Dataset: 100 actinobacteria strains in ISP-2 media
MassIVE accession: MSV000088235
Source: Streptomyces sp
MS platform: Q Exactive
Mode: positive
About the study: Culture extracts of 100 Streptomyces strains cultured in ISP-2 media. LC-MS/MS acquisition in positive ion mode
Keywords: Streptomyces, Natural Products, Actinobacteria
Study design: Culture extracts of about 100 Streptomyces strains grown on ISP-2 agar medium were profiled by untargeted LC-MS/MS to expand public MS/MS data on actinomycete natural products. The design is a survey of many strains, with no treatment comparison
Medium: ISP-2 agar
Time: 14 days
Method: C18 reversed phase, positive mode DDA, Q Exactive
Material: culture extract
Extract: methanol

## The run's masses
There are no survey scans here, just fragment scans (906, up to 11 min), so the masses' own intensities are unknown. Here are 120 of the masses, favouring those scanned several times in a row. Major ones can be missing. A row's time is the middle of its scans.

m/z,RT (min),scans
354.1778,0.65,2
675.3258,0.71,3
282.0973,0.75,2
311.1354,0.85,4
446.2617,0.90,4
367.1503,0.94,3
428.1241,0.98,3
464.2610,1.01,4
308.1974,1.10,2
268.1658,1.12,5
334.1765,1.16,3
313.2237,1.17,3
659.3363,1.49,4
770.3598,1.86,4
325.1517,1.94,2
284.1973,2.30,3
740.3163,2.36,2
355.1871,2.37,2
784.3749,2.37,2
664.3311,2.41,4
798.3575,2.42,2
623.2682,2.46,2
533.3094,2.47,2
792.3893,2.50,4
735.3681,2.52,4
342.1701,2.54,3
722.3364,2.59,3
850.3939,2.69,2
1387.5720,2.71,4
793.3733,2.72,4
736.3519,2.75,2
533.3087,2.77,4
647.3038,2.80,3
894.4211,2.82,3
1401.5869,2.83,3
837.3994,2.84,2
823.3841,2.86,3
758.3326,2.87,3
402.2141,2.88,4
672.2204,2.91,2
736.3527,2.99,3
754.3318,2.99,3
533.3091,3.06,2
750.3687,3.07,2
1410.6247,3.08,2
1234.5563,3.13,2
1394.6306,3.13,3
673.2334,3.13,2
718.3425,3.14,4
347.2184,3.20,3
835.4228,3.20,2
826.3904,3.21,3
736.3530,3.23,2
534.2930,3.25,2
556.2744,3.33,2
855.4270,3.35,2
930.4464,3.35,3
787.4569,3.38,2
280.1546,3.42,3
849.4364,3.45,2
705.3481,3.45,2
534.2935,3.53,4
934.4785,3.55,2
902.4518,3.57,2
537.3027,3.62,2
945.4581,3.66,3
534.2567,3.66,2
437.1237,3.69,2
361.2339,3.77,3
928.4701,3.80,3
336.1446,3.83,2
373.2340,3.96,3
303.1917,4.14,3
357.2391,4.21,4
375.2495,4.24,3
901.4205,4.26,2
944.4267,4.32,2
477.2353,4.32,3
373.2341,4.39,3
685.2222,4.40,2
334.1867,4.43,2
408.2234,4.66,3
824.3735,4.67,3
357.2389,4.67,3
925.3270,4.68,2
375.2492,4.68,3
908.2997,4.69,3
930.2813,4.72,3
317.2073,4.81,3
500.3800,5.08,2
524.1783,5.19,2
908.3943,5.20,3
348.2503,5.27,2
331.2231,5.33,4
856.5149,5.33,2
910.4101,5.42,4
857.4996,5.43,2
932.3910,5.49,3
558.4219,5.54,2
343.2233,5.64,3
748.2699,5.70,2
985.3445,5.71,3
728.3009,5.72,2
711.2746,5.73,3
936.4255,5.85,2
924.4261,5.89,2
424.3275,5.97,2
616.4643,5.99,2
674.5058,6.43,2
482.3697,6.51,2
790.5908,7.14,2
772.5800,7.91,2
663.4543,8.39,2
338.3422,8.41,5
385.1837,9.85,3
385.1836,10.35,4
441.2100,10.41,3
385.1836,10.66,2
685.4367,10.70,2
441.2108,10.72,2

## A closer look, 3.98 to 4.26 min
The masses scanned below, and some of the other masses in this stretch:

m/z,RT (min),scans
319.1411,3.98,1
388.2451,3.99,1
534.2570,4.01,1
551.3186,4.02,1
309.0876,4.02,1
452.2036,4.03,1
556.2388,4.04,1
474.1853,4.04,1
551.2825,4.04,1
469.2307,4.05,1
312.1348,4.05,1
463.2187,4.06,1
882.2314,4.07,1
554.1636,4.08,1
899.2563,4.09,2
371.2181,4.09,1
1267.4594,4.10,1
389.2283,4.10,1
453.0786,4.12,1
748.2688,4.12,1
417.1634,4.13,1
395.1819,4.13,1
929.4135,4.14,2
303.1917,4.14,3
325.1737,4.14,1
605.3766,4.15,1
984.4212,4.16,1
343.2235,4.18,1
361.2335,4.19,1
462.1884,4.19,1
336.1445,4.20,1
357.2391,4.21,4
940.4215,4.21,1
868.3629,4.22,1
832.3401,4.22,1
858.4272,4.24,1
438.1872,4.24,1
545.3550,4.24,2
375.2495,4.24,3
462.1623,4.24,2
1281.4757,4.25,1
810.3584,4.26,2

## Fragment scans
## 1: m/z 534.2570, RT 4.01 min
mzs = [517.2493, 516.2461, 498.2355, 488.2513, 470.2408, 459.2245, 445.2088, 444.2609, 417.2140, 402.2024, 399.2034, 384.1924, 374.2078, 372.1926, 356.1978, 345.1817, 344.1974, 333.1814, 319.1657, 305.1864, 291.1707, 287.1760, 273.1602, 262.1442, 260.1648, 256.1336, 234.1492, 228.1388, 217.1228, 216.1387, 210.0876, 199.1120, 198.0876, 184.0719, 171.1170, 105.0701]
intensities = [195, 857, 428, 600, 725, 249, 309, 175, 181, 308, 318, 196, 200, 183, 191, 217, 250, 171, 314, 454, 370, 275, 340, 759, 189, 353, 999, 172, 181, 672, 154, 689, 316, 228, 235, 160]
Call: Precursor loses H2O to 516.2461, 2 H2O to 498.2355, CH2O2 to 488.2513, CH2O2 + H2O to 470.2408. By mass alone: 171.1170 C13H15+, 105.0701 C8H9+. Candidate ion formulas, none certain: C21H46NO10P2+, score 0.31; C28H37N3NaO6+, score 0.10.

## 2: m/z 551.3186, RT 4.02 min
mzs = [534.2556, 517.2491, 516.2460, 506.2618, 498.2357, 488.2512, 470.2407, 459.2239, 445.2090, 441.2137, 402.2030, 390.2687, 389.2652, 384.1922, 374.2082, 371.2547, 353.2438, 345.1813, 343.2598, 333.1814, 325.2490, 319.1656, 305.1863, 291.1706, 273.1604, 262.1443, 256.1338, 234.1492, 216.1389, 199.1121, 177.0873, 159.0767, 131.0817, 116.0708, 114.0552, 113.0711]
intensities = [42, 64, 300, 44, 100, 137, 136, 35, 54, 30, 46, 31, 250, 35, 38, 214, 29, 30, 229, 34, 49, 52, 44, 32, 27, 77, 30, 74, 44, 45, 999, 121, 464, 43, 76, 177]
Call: Precursor loses C6H10O5 to 389.2652, C6H12O6 to 371.2547. By mass alone: 131.0817 C5H11N2O2+, 114.0552 C5H8NO2+, 113.0711 C5H9N2O+.

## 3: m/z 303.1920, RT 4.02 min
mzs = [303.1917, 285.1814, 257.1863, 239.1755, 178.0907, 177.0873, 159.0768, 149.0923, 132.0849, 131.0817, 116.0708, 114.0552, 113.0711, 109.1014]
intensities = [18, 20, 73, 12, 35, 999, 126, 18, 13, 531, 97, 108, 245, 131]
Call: Likely formula C14H26N2O5 ([M+H]+, ion C14H27N2O5+). Confidence 0.81. Likely class: Carboxylic acids and derivatives.
Peak assignments: 109.1014 C8H13+ | 113.0711 C5H9N2O+ | 114.0552 C5H8NO2+ | 116.0708 C5H10NO2+ | 131.0817 C5H11N2O2+ | 159.0768 C6H11N2O3+ | 177.0873 C6H13N2O4+ | 257.1863 C13H25N2O3+ (CH2O2 lost) | 303.1917 C14H27N2O5+ precursor

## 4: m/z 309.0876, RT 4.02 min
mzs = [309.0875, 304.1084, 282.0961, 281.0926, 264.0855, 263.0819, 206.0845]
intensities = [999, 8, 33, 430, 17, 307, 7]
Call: Likely Flazin, O=C(O)c1cc2c([nH]c3ccccc32)c(-c2ccc(CO)o2)n1 (C17H12N2O4, [M+H]+). Confidence 0.76.
Peak assignments: 263.0819 C16H11N2O2+ (CH2O2 lost) | 281.0926 C16H13N2O3+ (CO lost) | 309.0875 C17H13N2O4+ precursor
Ranked candidates for C17H12N2O4 [M+H]+: Flazin, O=C(O)c1cc2c([nH]c3ccccc32)c(-c2ccc(CO)o2)n1 0.76 | not listed 0.24

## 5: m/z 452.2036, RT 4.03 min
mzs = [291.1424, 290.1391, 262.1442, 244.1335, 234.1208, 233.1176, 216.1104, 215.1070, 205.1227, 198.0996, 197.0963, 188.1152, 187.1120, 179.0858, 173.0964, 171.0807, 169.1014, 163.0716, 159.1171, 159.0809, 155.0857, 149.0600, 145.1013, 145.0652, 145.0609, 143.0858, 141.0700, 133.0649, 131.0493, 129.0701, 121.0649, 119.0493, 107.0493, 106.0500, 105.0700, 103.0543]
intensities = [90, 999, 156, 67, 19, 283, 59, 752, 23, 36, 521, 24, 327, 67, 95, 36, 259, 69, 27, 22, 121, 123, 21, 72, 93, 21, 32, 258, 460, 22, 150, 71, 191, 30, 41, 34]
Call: Ion formula probably C21H30N3O8+. This ion alone may not settle the call. Confidence 0.50.
Peak assignments: 105.0700 C8H9+ | 107.0493 C7H7O+ | 119.0493 C8H7O+ | 121.0649 C8H9O+ | 131.0493 C9H7O+ | 133.0649 C9H9O+ | 145.0609 C5H9N2O3+ | 145.0652 C10H9O+ | 149.0600 C9H9O2+ | 155.0857 C12H11+ | 163.0716 C5H11N2O4+ | 169.1014 C13H13+ | 173.0964 C12H13O+ | 179.0858 C14H11+ | 187.1120 C13H15O+ | 197.0963 C14H13O+ | 215.1070 C14H15O2+ | 233.1176 C14H17O3+ | 244.1335 C15H18NO2+ | 262.1442 C15H20NO3+ | 290.1391 C16H20NO4+

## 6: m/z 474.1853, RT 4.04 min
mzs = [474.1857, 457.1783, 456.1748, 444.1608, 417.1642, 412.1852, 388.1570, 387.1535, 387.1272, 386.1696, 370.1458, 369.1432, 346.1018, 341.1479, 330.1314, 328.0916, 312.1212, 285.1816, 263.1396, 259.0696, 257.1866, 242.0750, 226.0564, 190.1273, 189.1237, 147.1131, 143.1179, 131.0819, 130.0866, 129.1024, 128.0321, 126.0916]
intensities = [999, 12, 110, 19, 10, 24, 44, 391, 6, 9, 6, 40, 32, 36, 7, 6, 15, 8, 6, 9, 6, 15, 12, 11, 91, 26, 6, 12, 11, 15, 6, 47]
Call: Precursor loses H2O to 456.1748. By mass alone: 147.1131 C6H15N2O2+, 126.0916 C7H12NO+. Candidate ion formulas, none certain: C21H29N3NaO8+, score 0.37.

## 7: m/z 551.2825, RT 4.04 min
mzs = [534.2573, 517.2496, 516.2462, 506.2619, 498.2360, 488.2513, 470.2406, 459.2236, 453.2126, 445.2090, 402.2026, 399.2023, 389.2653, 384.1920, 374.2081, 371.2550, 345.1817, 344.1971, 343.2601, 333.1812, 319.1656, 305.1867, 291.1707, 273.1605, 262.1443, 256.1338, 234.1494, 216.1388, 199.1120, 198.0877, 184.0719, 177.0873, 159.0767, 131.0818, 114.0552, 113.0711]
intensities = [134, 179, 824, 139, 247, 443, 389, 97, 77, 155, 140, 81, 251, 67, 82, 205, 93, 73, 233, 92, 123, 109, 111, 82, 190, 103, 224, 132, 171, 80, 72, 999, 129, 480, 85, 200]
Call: Ion formula probably C25H39N6O8+. Confidence 0.58.
Peak assignments: 113.0711 C5H9N2O+ | 114.0552 C5H8NO2+ | 131.0818 C5H11N2O2+ | 159.0767 C6H11N2O3+ | 184.0719 C7H10N3O3+ | 198.0877 C8H12N3O3+ | 199.1120 C14H15O+ | 216.1388 C14H18NO+ | 234.1494 C14H20NO2+ | 256.1338 C16H18NO2+ | 262.1443 C15H20NO3+ | 273.1605 C16H21N2O2+ | 291.1707 C16H23N2O3+ | 305.1867 C17H25N2O3+ | 319.1656 C17H23N2O4+ | 333.1812 C18H25N2O4+ | 344.1971 C19H26N3O3+ | 345.1817 C19H25N2O4+ | 374.2081 C20H28N3O4+ | 384.1920 C21H26N3O4+ | 402.2026 C21H28N3O5+ | 445.2090 C22H29N4O6+ | 453.2126 C24H29N4O5+ | 459.2236 C23H31N4O6+ (C2H8N2O2 lost) | 470.2406 C24H32N5O5+ | 488.2513 C24H34N5O6+ (CH5NO2 lost) | 498.2360 C25H32N5O6+ (2 H2O + NH3 lost) | 506.2619 C24H36N5O7+ (CH3NO lost) | 516.2462 C25H34N5O7+ (H2O + NH3 lost) | 534.2573 C25H36N5O8+ (NH3 lost)

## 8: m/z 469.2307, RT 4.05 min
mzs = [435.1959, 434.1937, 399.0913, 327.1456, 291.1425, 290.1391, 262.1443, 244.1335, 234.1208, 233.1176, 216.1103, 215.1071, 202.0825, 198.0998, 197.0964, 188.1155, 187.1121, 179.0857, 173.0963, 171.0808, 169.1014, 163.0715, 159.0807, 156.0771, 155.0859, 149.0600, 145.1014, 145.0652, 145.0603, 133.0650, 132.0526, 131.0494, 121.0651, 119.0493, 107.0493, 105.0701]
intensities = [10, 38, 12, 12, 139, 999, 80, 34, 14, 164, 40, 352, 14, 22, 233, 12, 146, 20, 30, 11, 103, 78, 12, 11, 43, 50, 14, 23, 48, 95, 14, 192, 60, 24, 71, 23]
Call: By mass alone: 169.1014 C13H13+, 121.0651 C8H9O+, 107.0493 C7H7O+.

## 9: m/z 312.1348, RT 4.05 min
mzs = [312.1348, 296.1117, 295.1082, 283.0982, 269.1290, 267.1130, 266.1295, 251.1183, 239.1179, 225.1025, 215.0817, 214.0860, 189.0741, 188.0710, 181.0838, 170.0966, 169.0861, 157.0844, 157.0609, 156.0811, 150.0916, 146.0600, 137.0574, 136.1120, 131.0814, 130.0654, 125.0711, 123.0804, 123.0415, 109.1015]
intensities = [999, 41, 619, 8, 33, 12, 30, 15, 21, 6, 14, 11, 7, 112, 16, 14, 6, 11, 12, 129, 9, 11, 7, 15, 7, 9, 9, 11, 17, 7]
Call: The ion is C17H18N3O3+. Confidence 0.99.
Peak assignments: 156.0811 C11H10N+ | 188.0710 C11H10NO2+ | 266.1295 C16H16N3O+ (CH2O2 lost) | 269.1290 C16H17N2O2+ (HNCO lost) | 295.1082 C17H15N2O3+ (NH3 lost) | 312.1348 C17H18N3O3+ precursor

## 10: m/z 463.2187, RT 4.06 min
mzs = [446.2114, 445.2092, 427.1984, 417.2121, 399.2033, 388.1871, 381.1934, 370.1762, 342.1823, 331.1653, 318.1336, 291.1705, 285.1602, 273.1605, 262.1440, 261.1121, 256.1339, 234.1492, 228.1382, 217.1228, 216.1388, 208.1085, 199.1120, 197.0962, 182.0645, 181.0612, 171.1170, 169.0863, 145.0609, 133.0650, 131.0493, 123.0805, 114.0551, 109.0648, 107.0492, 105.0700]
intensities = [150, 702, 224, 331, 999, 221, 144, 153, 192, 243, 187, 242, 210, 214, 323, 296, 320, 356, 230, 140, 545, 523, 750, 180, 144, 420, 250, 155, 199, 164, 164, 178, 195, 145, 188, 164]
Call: Ion formula probably C22H31N4O7+. Confidence 0.81.
Peak assignments: 105.0700 C8H9+ | 107.0492 C7H7O+ | 109.0648 C7H9O+ | 114.0551 C5H8NO2+ | 123.0805 C8H11O+ | 131.0493 C9H7O+ | 133.0650 C9H9O+ | 145.0609 C5H9N2O3+ | 169.0863 C9H13O3+ | 171.1170 C13H15+ | 181.0612 C8H9N2O3+ | 197.0962 C14H13O+ | 199.1120 C14H15O+ | 208.1085 C10H14N3O2+ | 216.1388 C14H18NO+ | 217.1228 C14H17O2+ | 228.1382 C15H18NO+ | 234.1492 C14H20NO2+ | 256.1339 C16H18NO2+ | 261.1121 C15H17O4+ | 262.1440 C15H20NO3+ | 273.1605 C16H21N2O2+ | 285.1602 C17H21N2O2+ | 291.1705 C16H23N2O3+ | 318.1336 C17H20NO5+ | 331.1653 C18H23N2O4+ | 342.1823 C19H24N3O3+ | 370.1762 C20H24N3O4+ (C2H7NO3 lost) | 381.1934 C21H25N4O3+ | 388.1871 C20H26N3O5+ (C2H5NO2 lost) | 399.2033 C21H27N4O4+ (CH2O2 + H2O lost) | 417.2121 C21H29N4O5+ (CH2O2 lost) | 427.1984 C22H27N4O5+ (2 H2O lost) | 445.2092 C22H29N4O6+ (H2O lost)

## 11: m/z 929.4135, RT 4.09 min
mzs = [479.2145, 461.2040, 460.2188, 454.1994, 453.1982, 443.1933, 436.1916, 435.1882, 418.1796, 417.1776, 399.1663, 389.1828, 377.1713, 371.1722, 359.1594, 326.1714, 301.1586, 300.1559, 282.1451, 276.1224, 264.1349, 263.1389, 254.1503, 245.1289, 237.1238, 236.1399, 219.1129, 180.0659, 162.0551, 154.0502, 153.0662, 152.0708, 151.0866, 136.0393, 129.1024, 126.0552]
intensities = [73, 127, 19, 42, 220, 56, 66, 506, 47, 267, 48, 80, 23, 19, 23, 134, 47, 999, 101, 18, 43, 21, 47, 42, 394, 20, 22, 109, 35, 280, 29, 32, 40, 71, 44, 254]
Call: By mass alone: 154.0502 C7H8NO3+, 126.0552 C6H8NO2+.

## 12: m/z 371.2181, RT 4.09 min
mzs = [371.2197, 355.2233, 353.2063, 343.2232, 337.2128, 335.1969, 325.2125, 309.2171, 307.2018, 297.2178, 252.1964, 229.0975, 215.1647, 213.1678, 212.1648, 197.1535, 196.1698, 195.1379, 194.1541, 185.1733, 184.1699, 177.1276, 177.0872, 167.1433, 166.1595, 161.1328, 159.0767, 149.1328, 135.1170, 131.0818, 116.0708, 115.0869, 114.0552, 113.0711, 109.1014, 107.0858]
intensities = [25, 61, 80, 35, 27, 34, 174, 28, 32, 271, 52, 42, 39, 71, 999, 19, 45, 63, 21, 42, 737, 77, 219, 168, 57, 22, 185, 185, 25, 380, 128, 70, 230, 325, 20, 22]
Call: Ion formula probably C18H31N2O6+. Confidence 0.87.
Peak assignments: 113.0711 C5H9N2O+ | 114.0552 C5H8NO2+ | 115.0869 C5H11N2O+ | 116.0708 C5H10NO2+ | 131.0818 C5H11N2O2+ | 149.1328 C11H17+ | 159.0767 C6H11N2O3+ | 166.1595 C11H20N+ | 167.1433 C11H19O+ | 177.0872 C6H13N2O4+ | 177.1276 C12H17O+ | 184.1699 C11H22NO+ | 195.1379 C12H19O2+ | 196.1698 C12H22NO+ | 212.1648 C12H22NO2+ | 252.1964 C15H26NO2+ | 297.2178 C16H29N2O3+ (C2H2O3 lost) | 325.2125 C17H29N2O4+ (CH2O2 lost) | 353.2063 C18H29N2O5+ (H2O lost) | 371.2197 C18H31N2O6+ precursor

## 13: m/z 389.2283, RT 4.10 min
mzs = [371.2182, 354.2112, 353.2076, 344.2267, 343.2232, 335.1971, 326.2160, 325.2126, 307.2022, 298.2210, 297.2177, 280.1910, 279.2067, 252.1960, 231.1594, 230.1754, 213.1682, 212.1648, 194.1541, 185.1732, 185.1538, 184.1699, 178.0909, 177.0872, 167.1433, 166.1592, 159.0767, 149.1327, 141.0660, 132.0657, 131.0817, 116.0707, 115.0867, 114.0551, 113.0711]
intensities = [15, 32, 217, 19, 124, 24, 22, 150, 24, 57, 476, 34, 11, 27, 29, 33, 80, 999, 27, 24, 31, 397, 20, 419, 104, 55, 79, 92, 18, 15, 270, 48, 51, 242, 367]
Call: Ion formula probably C18H33N2O7+. Confidence 0.88.
Peak assignments: 113.0711 C5H9N2O+ | 114.0551 C5H8NO2+ | 115.0867 C5H11N2O+ | 116.0707 C5H10NO2+ | 131.0817 C5H11N2O2+ | 149.1327 C11H17+ | 159.0767 C6H11N2O3+ | 166.1592 C11H20N+ | 167.1433 C11H19O+ | 177.0872 C6H13N2O4+ | 184.1699 C11H22NO+ | 212.1648 C12H22NO2+ | 297.2177 C16H29N2O3+ (C2H4O4 lost) | 325.2126 C17H29N2O4+ (CH2O2 + H2O lost) | 343.2232 C17H31N2O5+ (CH2O2 lost) | 353.2076 C18H29N2O5+ (2 H2O lost)

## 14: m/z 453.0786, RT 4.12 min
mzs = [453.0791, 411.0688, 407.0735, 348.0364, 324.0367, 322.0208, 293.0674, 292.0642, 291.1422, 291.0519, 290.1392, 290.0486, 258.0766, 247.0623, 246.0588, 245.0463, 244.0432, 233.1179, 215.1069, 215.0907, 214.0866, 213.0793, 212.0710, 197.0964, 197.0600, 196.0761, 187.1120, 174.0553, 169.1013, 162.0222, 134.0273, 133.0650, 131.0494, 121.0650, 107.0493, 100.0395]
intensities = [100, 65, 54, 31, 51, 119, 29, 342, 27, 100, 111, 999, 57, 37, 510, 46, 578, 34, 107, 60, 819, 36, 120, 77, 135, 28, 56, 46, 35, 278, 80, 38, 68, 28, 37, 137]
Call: Candidate ion formulas, none certain: C19H21N2O7S2+, score 0.51. If right, neutral C19H20N2O7S2, [M+H]+. Assuming C19H21N2O7S2+: fragments: 411.0688 C17H19N2O6S2+, 407.0735 C18H19N2O5S2+, 324.0367 C14H14NO4S2+, 322.0208 C14H12NO4S2+, 292.0642 C14H14NO4S+, 290.1392 C16H20NO4+, 290.0486 C14H12NO4S+, 258.0766 C14H12NO4+, 246.0588 C13H12NO2S+, 244.0432 C13H10NO2S+, 215.1069 C14H15O2+, 214.0866 C13H12NO2+, 212.0710 C13H10NO2+, 187.1120 C13H15O+, 174.0553 C10H8NO2+, 162.0222 C5H8NO3S+, 134.0273 C4H8NO2S+, 131.0494 C9H7O+, 100.0395 C4H6NO2+.

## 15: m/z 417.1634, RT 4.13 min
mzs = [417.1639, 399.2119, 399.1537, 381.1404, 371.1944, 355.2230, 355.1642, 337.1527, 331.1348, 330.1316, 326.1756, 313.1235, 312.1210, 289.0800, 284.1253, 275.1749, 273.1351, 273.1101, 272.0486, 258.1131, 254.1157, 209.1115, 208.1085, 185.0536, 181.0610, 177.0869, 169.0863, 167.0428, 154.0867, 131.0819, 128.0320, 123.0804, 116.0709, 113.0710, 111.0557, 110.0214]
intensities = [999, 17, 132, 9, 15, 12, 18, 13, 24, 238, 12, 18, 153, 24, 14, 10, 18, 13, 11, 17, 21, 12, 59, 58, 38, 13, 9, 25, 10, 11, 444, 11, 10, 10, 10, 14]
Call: Ion formula probably C19H26N2NaO7+. Confidence 0.54.
Peak assignments: 128.0320 C3H7NNaO3+ | 167.0428 C5H8N2NaO3+ | 181.0610 C8H9N2O3+ | 185.0536 C5H10N2NaO4+ | 208.1085 C12H16O3+• | 254.1157 C14H17NNaO2+ | 289.0800 C12H14N2NaO5+ | 312.1210 C16H19NNaO4+ | 330.1316 C16H21NNaO5+ (C3H5NO2 lost) | 355.1642 C18H24N2NaO4+ (CH2O3 lost) | 399.1537 C19H24N2NaO6+ (H2O lost) | 417.1639 C19H26N2NaO7+ precursor

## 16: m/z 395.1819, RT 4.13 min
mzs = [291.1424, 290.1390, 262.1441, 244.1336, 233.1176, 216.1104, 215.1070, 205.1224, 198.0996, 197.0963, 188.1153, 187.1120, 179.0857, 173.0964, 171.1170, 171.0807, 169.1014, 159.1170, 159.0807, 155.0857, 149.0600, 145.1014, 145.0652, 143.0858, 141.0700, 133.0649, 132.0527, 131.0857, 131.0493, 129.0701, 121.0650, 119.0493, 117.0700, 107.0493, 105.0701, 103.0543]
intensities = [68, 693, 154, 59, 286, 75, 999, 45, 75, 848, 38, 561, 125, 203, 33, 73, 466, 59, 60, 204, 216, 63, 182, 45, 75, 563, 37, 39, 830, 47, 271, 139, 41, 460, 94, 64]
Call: By mass alone: 169.1014 C13H13+, 159.1170 C12H15+, 155.0857 C12H11+, 145.1014 C11H13+, 141.0700 C11H9+, 121.0650 C8H9O+, 107.0493 C7H7O+, 105.0701 C8H9+, 103.0543 C8H7+. Candidate ion formulas, none certain: C19H27N2O7+, score 0.35.

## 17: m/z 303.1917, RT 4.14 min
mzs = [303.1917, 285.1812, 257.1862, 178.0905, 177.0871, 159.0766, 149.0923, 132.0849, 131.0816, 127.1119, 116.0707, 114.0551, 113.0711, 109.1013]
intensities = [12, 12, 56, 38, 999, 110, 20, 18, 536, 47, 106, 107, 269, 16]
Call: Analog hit: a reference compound | CCCCCCCC(=O)NC(CCO)C(=O)O | [M+H]+ | delta +57.0215 | +C2H3NO. 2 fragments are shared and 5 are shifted. Formula C14H26N2O5, [M+H]+. The scaffold is a hypothesis.
Peak assignments: 109.1013 C8H13+ | 113.0711 C5H9N2O+ | 116.0707 C5H10NO2+ | 127.1119 C8H15O+ | 131.0816 C5H11N2O2+ | 159.0766 C6H11N2O3+ | 177.0871 C6H13N2O4+ | 257.1862 C13H25N2O3+ (CH2O2 lost) | 285.1812 C14H25N2O4+ (H2O lost) | 303.1917 C14H27N2O5+ precursor

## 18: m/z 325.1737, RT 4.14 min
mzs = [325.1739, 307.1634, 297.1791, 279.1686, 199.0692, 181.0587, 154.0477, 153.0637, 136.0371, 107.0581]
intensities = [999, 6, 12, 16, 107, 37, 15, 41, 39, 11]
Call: Elutes with scan 3, and together they fit one molecule, C14H26N2O5, as [M+H]+ there and [M+Na]+ here. The ion is then C14H26N2NaO5+.
Peak assignments: 107.0581 C4H8N2Na+ | 136.0371 C5H7NNaO2+ | 153.0637 C5H10N2NaO2+ | 154.0477 C5H9NNaO3+ | 181.0587 C6H10N2NaO3+ | 199.0692 C6H12N2NaO4+ | 279.1686 C13H24N2NaO3+ (CH2O2 lost) | 297.1791 C13H26N2NaO4+ (CO lost) | 307.1634 C14H24N2NaO4+ (H2O lost) | 325.1739 C14H26N2NaO5+ precursor

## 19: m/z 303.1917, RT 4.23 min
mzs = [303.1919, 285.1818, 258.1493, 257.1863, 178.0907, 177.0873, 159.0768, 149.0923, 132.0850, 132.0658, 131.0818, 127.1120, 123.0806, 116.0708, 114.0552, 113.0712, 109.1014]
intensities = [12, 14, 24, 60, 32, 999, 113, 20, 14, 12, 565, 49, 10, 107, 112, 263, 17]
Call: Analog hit: a known compound | CCCCCCCC(=O)NC(CCO)C(=O)O | [M+H]+ | delta +57.0215 | +C2H3NO. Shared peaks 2, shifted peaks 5. So [M+H]+ of C14H26N2O5. The scaffold is a hypothesis.
Peak assignments: 109.1014 C8H13+ | 113.0712 C5H9N2O+ | 116.0708 C5H10NO2+ | 127.1120 C8H15O+ | 131.0818 C5H11N2O2+ | 159.0768 C6H11N2O3+ | 177.0873 C6H13N2O4+ | 257.1863 C13H25N2O3+ (CH2O2 lost) | 285.1818 C14H25N2O4+ (H2O lost) | 303.1919 C14H27N2O5+ precursor

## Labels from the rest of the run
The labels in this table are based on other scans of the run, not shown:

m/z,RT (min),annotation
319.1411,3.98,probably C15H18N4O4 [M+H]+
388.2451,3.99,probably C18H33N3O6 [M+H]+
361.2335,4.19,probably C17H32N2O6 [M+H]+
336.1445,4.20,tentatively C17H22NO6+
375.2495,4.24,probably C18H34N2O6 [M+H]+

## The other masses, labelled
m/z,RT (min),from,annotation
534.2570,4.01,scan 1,unknown
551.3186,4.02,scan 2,unknown
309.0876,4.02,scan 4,"likely Flazin, C17H12N2O4 [M+H]+"
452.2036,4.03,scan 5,tentatively C21H30N3O8+
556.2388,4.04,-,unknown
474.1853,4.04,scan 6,unknown
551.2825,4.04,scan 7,tentatively C25H39N6O8+
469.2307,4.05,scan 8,unknown
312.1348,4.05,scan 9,C17H18N3O3+
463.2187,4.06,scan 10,tentatively C22H31N4O7+
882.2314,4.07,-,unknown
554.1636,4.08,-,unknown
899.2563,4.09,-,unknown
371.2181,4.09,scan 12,tentatively C18H31N2O6+
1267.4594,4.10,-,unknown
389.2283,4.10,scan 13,tentatively C18H33N2O7+
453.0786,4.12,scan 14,unknown
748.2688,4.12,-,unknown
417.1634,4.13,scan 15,tentatively C19H26N2NaO7+
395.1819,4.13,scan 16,unknown
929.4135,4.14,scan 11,unknown
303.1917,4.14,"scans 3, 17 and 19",probably C14H26N2O5 [M+H]+
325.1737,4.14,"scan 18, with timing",probably [M+Na]+ of the molecule that gives 303.1917 (C14H26N2O5)
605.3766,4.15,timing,probably [2M+H]+ of the molecule that gives 303.1917 (C14H26N2O5)
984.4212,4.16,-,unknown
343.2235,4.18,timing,probably [M+H-H2O]+ of the molecule that gives 361.2335 (C17H32N2O6)
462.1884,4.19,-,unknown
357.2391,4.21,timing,probably [M+H-H2O]+ of the molecule that gives 375.2495 (C18H34N2O6)
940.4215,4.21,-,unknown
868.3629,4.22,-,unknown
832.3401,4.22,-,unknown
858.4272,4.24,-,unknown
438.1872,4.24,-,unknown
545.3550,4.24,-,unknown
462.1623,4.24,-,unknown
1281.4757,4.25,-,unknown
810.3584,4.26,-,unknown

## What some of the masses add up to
- At 4.14 min, 3 masses probably come from one molecule, C14H26N2O5: 303.1917 [M+H]+, 325.1737 [M+Na]+ and 605.3766 [2M+H]+.
- At 4.19 min, 2 masses probably come from one molecule, C17H32N2O6: 361.2335 [M+H]+ and 343.2235 [M+H-H2O]+.
- At 4.24 min, 2 masses probably come from one molecule, C18H34N2O6: 375.2495 [M+H]+ and 357.2391 [M+H-H2O]+.